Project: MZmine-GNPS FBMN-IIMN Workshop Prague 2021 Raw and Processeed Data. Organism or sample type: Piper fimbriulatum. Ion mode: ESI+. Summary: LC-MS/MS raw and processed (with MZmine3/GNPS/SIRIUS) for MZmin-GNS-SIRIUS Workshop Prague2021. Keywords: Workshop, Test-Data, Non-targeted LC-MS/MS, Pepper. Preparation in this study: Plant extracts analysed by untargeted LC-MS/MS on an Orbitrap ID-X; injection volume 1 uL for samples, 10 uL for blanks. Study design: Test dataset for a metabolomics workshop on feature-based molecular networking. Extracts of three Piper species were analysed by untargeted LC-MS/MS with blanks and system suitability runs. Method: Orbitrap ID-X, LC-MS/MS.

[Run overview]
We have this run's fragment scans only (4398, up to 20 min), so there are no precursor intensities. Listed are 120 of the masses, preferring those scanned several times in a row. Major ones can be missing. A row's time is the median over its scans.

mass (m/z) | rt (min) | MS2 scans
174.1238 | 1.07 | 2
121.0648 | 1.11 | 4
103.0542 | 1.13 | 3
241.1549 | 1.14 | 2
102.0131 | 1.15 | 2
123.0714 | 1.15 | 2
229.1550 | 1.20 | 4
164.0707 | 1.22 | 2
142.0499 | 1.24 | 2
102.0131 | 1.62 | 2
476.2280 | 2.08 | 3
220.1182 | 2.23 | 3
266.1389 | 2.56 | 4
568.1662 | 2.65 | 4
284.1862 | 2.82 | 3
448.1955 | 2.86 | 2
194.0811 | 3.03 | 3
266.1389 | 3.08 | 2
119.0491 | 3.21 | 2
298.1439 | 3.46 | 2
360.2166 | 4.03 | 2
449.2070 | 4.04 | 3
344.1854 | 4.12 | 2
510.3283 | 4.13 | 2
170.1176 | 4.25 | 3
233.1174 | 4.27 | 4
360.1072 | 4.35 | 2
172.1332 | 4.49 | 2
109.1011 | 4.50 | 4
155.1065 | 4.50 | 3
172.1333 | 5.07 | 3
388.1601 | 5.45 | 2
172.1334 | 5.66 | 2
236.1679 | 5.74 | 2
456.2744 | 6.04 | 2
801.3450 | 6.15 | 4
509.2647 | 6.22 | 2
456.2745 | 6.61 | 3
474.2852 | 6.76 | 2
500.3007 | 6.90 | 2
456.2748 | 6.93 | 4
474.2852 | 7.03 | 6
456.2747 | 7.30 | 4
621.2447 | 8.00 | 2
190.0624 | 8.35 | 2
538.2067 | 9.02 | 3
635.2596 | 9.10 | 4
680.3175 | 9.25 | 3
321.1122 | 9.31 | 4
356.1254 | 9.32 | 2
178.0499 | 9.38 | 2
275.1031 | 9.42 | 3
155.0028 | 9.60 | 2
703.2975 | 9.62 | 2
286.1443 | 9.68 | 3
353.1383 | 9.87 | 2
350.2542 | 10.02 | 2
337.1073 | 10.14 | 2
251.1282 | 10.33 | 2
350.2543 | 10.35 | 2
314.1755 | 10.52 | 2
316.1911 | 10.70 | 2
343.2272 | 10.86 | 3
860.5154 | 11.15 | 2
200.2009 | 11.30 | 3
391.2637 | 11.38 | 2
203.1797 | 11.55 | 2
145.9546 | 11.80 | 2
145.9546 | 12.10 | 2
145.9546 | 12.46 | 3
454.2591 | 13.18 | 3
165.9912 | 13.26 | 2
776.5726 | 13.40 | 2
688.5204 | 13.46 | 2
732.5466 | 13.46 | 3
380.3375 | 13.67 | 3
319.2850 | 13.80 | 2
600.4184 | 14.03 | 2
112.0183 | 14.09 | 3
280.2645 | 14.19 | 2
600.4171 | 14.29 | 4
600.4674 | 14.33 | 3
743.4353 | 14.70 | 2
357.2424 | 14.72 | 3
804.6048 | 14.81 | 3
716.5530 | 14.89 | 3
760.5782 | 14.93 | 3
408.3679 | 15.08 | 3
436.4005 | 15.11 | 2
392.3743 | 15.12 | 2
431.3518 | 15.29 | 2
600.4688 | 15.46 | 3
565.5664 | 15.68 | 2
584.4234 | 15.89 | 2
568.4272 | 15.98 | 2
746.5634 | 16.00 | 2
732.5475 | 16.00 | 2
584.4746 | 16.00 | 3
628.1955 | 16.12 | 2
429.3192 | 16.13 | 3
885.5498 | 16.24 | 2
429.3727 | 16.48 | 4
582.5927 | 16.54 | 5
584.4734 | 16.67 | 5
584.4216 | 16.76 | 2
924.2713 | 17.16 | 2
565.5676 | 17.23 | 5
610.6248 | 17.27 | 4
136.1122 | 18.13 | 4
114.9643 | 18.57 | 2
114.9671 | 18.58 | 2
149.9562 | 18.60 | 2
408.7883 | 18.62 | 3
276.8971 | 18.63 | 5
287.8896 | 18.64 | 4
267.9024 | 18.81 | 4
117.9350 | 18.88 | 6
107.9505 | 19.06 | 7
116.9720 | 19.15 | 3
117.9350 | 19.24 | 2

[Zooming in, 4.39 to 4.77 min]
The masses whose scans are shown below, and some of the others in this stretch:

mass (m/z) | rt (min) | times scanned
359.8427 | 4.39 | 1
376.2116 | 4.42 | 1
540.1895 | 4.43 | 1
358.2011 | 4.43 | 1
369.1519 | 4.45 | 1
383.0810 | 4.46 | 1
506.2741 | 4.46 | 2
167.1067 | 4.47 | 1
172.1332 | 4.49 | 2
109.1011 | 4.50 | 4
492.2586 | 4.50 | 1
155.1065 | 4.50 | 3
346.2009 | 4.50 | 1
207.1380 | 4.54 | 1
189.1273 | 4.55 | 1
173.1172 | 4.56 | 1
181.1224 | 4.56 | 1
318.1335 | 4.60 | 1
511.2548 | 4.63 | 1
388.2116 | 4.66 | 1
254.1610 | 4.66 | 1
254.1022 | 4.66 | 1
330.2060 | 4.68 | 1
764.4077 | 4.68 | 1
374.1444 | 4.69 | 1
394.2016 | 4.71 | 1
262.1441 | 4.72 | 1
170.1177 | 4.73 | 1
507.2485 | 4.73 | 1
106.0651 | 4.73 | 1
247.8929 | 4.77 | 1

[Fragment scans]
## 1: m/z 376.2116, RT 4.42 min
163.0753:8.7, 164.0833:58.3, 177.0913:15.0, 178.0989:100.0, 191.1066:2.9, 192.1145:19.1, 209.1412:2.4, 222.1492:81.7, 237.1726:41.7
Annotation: Tentative composition C21H30NO5+. Estimated probability 0.51.
Assigned peaks:
- 237.1726 = C14H23NO2+•
- 192.1145 = C12H16O2+•
- 178.0989 = C11H14O2+•
- 177.0913 = C11H13O2+
- 164.0833 = C10H12O2+•
- 163.0753 = C10H11O2+

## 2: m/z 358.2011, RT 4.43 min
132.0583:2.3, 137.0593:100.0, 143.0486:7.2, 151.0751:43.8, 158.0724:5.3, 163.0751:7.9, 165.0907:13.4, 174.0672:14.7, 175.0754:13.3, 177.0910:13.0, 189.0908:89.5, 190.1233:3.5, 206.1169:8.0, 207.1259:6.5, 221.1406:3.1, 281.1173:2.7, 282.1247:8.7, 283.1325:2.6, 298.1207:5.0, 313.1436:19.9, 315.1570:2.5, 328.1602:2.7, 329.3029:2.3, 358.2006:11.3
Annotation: Ion C21H28NO4+, likely [M]+ of C21H28NO4; structure open. Estimated probability 0.96. Likely class: Isoquinolines and derivatives.
Ranked candidates for C21H28NO4 [M]+:
- COc1ccc(CC2c3cc(OC)c(OC)cc3CC[N+]2(C)C)cc1O (28%)
- COc1cc(CC2c3cc(OC)c(OC)cc3CC[N+]2(C)C)ccc1O (in silico) (6%)
- something else (66%)
Assigned peaks:
- 358.2006 = C21H28NO4+ precursor
- 313.1436 = C19H21O4+ loss of C2H7N
- 206.1169 = C12H16NO2+
- 189.0908 = C12H13O2+
- 177.0910 = C11H13O2+
- 175.0754 = C11H11O2+
- 174.0672 = C11H10O2+•
- 165.0907 = C10H13O2+
- 163.0751 = C10H11O2+
- 151.0751 = C9H11O2+
- 143.0486 = C10H7O+
- 137.0593 = C8H9O2+

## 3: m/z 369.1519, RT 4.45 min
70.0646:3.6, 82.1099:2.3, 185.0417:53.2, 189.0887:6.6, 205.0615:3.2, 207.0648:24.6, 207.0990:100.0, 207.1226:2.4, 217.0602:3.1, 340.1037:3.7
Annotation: Ion C16H26NaO8+, likely [M+Na]+ of C16H26O8; structure open. Estimated probability 0.97.
Assigned peaks:
- 207.0990 = C10H16NaO3+
- 189.0887 = C10H14NaO2+
- 185.0417 = C6H10NaO5+

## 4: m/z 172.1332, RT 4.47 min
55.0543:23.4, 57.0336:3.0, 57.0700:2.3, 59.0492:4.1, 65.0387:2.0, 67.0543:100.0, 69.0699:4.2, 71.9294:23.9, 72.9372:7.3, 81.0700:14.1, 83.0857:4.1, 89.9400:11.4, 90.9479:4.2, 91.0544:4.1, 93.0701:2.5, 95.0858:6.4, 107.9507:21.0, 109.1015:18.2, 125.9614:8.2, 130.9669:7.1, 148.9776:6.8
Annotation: Ion formula C9H18NO2+; adduct and structure open. Estimated probability 0.99.
Assigned peaks:
- 109.1015 = C8H13+ loss of CH5NO2
- 95.0858 = C7H11+ loss of C2H7NO2
- 91.0544 = C7H7+
- 83.0857 = C6H11+ loss of C3H7NO2
- 81.0700 = C6H9+ loss of C3H9NO2
- 69.0699 = C5H9+
- 67.0543 = C5H7+
- 59.0492 = C3H7O+
- 55.0543 = C4H7+

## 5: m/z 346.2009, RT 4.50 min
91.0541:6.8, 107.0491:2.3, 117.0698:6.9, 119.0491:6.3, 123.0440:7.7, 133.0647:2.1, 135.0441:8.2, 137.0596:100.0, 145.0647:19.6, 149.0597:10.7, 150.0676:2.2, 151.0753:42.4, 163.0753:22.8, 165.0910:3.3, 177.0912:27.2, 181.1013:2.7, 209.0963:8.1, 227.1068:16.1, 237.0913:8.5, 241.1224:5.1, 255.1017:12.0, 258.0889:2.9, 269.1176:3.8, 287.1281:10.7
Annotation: Ion formula C20H28NO4+; adduct and structure open. Estimated probability 0.99.
Assigned peaks:
- 241.1224 = C16H17O2+
- 227.1068 = C15H15O2+
- 177.0912 = C11H13O2+
- 163.0753 = C10H11O2+
- 151.0753 = C9H11O2+
- 149.0597 = C9H9O2+
- 145.0647 = C10H9O+
- 137.0596 = C8H9O2+
- 135.0441 = C8H7O2+
- 123.0440 = C7H7O2+
- 119.0491 = C8H7O+
- 117.0698 = C9H9+
- 91.0541 = C7H7+

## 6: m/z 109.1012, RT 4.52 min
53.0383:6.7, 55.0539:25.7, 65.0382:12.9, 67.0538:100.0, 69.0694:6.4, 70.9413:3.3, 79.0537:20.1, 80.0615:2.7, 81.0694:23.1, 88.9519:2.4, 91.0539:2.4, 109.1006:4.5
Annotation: Ion formula C8H13+; adduct and structure open. Estimated probability 1.00.
Assigned peaks:
- 109.1006 = C8H13+ precursor
- 81.0694 = C6H9+ loss of C2H4
- 79.0537 = C6H7+ loss of C2H6
- 69.0694 = C5H9+ loss of C3H4
- 67.0538 = C5H7+ loss of C3H6
- 65.0382 = C5H5+ loss of C3H8
- 55.0539 = C4H7+ loss of C4H6
- 53.0383 = C4H5+ loss of C4H8

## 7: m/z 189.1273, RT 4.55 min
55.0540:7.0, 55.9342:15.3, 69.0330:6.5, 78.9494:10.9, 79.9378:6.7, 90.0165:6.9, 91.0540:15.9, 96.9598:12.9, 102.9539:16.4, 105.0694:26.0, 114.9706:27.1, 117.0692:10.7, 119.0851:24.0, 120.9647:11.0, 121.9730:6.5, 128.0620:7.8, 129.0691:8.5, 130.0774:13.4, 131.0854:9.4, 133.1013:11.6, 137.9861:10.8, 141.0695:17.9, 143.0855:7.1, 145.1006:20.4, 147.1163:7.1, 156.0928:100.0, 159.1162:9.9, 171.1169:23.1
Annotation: Ion formula C13H17O+; adduct and structure open. Estimated probability 0.96.
Assigned peaks:
- 171.1169 = C13H15+ loss of H2O
- 159.1162 = C12H15+ loss of CH2O
- 156.0928 = C12H12+•
- 147.1163 = C11H15+ loss of C2H2O
- 145.1006 = C11H13+ loss of C2H4O
- 143.0855 = C11H11+ loss of C2H6O
- 141.0695 = C11H9+
- 133.1013 = C10H13+ loss of C3H4O
- 131.0854 = C10H11+ loss of C3H6O
- 130.0774 = C10H10+•
- 129.0691 = C10H9+ loss of C3H8O
- 119.0851 = C9H11+ loss of C4H6O
- 117.0692 = C9H9+ loss of C4H8O
- 105.0694 = C8H9+ loss of C5H8O
- 91.0540 = C7H7+ loss of C6H10O
- 69.0330 = C4H5O+
- 55.0540 = C4H7+

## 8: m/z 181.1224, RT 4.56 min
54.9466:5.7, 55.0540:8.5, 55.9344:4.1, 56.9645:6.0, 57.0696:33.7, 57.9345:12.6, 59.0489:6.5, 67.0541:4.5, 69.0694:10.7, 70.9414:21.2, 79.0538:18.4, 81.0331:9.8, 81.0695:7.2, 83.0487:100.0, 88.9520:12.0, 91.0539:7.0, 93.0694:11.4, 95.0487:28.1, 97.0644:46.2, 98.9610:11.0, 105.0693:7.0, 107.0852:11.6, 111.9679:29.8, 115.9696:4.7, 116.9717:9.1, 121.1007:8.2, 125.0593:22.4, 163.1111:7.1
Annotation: Ion C11H17O2+, likely [M+H]+ of C11H16O2; structure open. Estimated probability 0.95.
Assigned peaks:
- 163.1111 = C11H15O+ loss of H2O
- 125.0593 = C7H9O2+ loss of C4H8
- 121.1007 = C9H13+ loss of C2H4O2
- 107.0852 = C8H11+ loss of C3H6O2
- 105.0693 = C8H9+ loss of C3H8O2
- 97.0644 = C6H9O+ loss of C5H8O
- 95.0487 = C6H7O+ loss of C5H10O
- 93.0694 = C7H9+ loss of C4H8O2
- 91.0539 = C7H7+ loss of C4H10O2
- 83.0487 = C5H7O+ loss of C6H10O
- 81.0695 = C6H9+
- 81.0331 = C5H5O+
- 79.0538 = C6H7+
- 69.0694 = C5H9+
- 67.0541 = C5H7+
- 59.0489 = C3H7O+
- 57.0696 = C4H9+
- 55.0540 = C4H7+

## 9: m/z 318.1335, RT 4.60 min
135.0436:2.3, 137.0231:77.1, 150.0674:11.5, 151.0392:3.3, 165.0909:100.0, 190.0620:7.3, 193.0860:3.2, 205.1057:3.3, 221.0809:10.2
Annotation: Ion formula C17H20NO5+; adduct and structure open. Estimated probability 1.00.
Assigned peaks:
- 221.0809 = C12H13O4+ loss of C5H7NO
- 165.0909 = C10H13O2+
- 150.0674 = C9H10O2+•
- 137.0231 = C7H5O3+

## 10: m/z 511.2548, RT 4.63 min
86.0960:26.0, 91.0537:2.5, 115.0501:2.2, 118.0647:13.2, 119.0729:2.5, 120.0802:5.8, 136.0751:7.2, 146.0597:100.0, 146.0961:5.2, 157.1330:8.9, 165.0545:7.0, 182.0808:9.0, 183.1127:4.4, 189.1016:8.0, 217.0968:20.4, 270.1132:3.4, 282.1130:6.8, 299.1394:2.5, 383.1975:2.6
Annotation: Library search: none. Tentative formulas, best first: C27H35N4O6+ 0.13. Small ions: 157.1330 C8H17N2O+, 146.0961 C10H12N+, 136.0751 C8H10NO+, 120.0802 C8H10N+, 118.0647 C8H8N+, 86.0960 C5H12N+.

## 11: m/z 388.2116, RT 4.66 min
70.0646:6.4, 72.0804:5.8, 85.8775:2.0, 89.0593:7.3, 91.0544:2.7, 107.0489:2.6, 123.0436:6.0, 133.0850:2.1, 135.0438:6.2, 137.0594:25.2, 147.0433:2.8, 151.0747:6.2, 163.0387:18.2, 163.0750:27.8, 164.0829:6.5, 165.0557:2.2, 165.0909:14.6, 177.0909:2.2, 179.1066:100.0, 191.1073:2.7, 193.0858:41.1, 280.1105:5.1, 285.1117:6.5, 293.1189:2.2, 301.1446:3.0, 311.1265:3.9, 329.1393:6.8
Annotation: Tentative composition C22H30NO5+. Estimated probability 0.79.
Assigned peaks:
- 285.1117 = C17H17O4+
- 193.0858 = C11H13O3+
- 179.1066 = C11H15O2+
- 165.0909 = C10H13O2+
- 163.0750 = C10H11O2+
- 163.0387 = C9H7O3+
- 151.0747 = C9H11O2+
- 137.0594 = C8H9O2+
- 135.0438 = C8H7O2+
- 123.0436 = C7H7O2+
- 72.0804 = C4H10N+
- 70.0646 = C4H8N+

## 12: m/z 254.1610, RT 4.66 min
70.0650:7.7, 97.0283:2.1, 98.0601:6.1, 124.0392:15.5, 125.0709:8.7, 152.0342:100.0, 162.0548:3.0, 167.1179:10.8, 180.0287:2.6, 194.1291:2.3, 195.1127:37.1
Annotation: Tentative composition C11H20N5O2+.

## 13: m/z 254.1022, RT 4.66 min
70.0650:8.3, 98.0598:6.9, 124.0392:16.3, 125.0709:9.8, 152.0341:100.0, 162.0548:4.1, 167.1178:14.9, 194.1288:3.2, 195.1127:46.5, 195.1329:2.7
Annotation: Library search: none. No confident formula. Small ions: 125.0709 C6H9N2O+, 124.0392 C6H6NO2+, 98.0598 C5H8NO+, 70.0650 C4H8N+.

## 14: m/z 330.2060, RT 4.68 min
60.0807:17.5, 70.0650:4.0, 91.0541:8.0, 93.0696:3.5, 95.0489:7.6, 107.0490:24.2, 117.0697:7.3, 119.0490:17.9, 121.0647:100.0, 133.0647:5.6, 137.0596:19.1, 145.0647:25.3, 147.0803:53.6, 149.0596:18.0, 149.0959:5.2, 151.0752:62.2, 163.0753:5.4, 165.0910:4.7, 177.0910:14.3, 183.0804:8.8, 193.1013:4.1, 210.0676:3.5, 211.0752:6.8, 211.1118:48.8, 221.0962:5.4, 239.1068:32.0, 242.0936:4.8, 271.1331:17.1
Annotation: Ion formula C20H28NO3+; adduct and structure open. Estimated probability 0.95.
Assigned peaks:
- 271.1331 = C17H19O3+ loss of C3H9N
- 211.1118 = C15H15O+
- 183.0804 = C13H11O+
- 177.0910 = C11H13O2+
- 165.0910 = C10H13O2+
- 163.0753 = C10H11O2+
- 151.0752 = C9H11O2+
- 149.0959 = C10H13O+
- 149.0596 = C9H9O2+
- 147.0803 = C10H11O+
- 145.0647 = C10H9O+
- 137.0596 = C8H9O2+
- 133.0647 = C9H9O+
- 121.0647 = C8H9O+
- 119.0490 = C8H7O+
- 117.0697 = C9H9+
- 107.0490 = C7H7O+
- 95.0489 = C6H7O+
- 91.0541 = C7H7+
- 70.0650 = C4H8N+
- 60.0807 = C3H10N+

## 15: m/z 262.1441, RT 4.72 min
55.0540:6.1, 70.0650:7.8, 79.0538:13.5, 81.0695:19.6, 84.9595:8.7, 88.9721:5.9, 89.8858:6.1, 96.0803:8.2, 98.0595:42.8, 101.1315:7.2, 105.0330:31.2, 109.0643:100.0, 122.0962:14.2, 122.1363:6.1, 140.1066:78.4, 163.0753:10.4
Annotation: Ion formula C15H20NO3+; adduct and structure open. Estimated probability 1.00.
Assigned peaks:
- 163.0753 = C10H11O2+ loss of C5H9NO
- 140.1066 = C8H14NO+
- 122.0962 = C8H12N+
- 109.0643 = C7H9O+
- 105.0330 = C7H5O+
- 98.0595 = C5H8NO+
- 96.0803 = C6H10N+
- 81.0695 = C6H9+
- 79.0538 = C6H7+
- 70.0650 = C4H8N+
- 55.0540 = C4H7+

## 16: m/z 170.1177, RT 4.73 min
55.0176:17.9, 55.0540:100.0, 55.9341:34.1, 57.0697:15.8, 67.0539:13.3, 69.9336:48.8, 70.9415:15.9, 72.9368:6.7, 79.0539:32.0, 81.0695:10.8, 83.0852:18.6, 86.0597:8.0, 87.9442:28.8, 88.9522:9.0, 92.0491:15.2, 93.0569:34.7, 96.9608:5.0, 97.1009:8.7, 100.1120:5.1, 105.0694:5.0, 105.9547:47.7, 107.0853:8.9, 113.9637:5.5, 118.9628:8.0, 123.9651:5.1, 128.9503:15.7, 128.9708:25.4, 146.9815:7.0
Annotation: Ion C9H16NO2+, likely [M+H]+ of C9H15NO2; structure open. Estimated probability 0.75.
Assigned peaks:
- 107.0853 = C8H11+ loss of CH5NO2
- 105.0694 = C8H9+
- 100.1120 = C6H14N+ loss of C3H2O2
- 97.1009 = C7H13+ loss of C2H3NO2
- 93.0569 = C6H7N+•
- 92.0491 = C6H6N+
- 86.0597 = C4H8NO+ loss of C5H8O
- 83.0852 = C6H11+ loss of C3H5NO2
- 81.0695 = C6H9+ loss of C3H7NO2
- 79.0539 = C6H7+ loss of C3H9NO2
- 67.0539 = C5H7+
- 57.0697 = C4H9+
- 55.0540 = C4H7+
- 55.0176 = C3H3O+

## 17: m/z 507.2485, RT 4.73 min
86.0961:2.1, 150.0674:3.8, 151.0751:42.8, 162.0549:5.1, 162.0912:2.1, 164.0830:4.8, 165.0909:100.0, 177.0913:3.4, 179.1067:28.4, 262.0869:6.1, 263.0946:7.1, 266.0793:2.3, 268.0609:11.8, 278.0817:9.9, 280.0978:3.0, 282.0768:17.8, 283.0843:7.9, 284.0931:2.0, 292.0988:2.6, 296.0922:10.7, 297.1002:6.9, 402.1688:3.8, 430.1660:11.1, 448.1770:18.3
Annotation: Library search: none. Tentative formulas, best first: C21H39N4O8S+ 0.09. Small ions: 165.0909 C10H13O2+, 151.0751 C9H11O2+.

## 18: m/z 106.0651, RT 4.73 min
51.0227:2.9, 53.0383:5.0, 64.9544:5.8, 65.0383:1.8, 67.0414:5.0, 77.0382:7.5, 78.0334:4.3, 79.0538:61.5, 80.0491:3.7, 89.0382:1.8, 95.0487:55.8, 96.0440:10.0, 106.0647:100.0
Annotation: Ion formula C7H8N+; adduct and structure open. Estimated probability 0.99.
Assigned peaks:
- 106.0647 = C7H8N+ precursor
- 80.0491 = C5H6N+ loss of C2H2
- 79.0538 = C6H7+ loss of HCN
- 78.0334 = C5H4N+ loss of C2H4
- 77.0382 = C6H5+ loss of CH3N
- 53.0383 = C4H5+ loss of C3H3N
- 51.0227 = C4H3+ loss of C3H5N

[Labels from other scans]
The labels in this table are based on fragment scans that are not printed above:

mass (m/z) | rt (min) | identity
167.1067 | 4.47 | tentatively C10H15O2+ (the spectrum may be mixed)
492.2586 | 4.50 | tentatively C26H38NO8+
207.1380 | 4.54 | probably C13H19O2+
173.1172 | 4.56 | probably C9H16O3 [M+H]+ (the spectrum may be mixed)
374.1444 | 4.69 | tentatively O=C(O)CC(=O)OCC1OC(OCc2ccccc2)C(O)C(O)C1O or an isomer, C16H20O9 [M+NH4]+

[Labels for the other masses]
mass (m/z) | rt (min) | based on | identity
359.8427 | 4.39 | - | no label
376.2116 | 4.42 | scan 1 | tentatively C21H30NO5+
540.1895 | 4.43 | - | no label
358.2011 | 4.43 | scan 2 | probably C21H28NO4 [M]+
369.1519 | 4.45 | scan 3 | probably C16H26O8 [M+Na]+
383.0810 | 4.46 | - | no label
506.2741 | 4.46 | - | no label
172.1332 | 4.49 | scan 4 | C9H18NO2+
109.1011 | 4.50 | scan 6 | C8H13+
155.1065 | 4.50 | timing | probably [M+H-H2O]+ of the molecule that gives 173.1172 (C9H16O3)
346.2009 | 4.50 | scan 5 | C20H28NO4+
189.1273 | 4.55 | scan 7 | C13H17O+
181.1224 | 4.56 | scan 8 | probably C11H16O2 [M+H]+
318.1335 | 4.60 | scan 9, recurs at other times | C17H20NO5+ (perhaps background, or a peak's tail)
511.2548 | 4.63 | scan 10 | no label
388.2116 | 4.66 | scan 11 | tentatively C22H30NO5+
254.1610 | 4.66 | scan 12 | tentatively C11H20N5O2+
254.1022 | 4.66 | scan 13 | no label
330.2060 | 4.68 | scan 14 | C20H28NO3+
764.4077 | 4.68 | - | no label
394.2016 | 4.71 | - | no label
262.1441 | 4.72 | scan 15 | C15H20NO3+
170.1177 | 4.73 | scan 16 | probably C9H15NO2 [M+H]+
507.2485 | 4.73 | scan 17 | no label
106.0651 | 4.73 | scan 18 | C7H8N+
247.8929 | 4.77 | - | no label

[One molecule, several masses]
- At 4.56 min, 2 masses probably come from one molecule, C9H16O3: 173.1172 [M+H]+ and 155.1065 [M+H-H2O]+.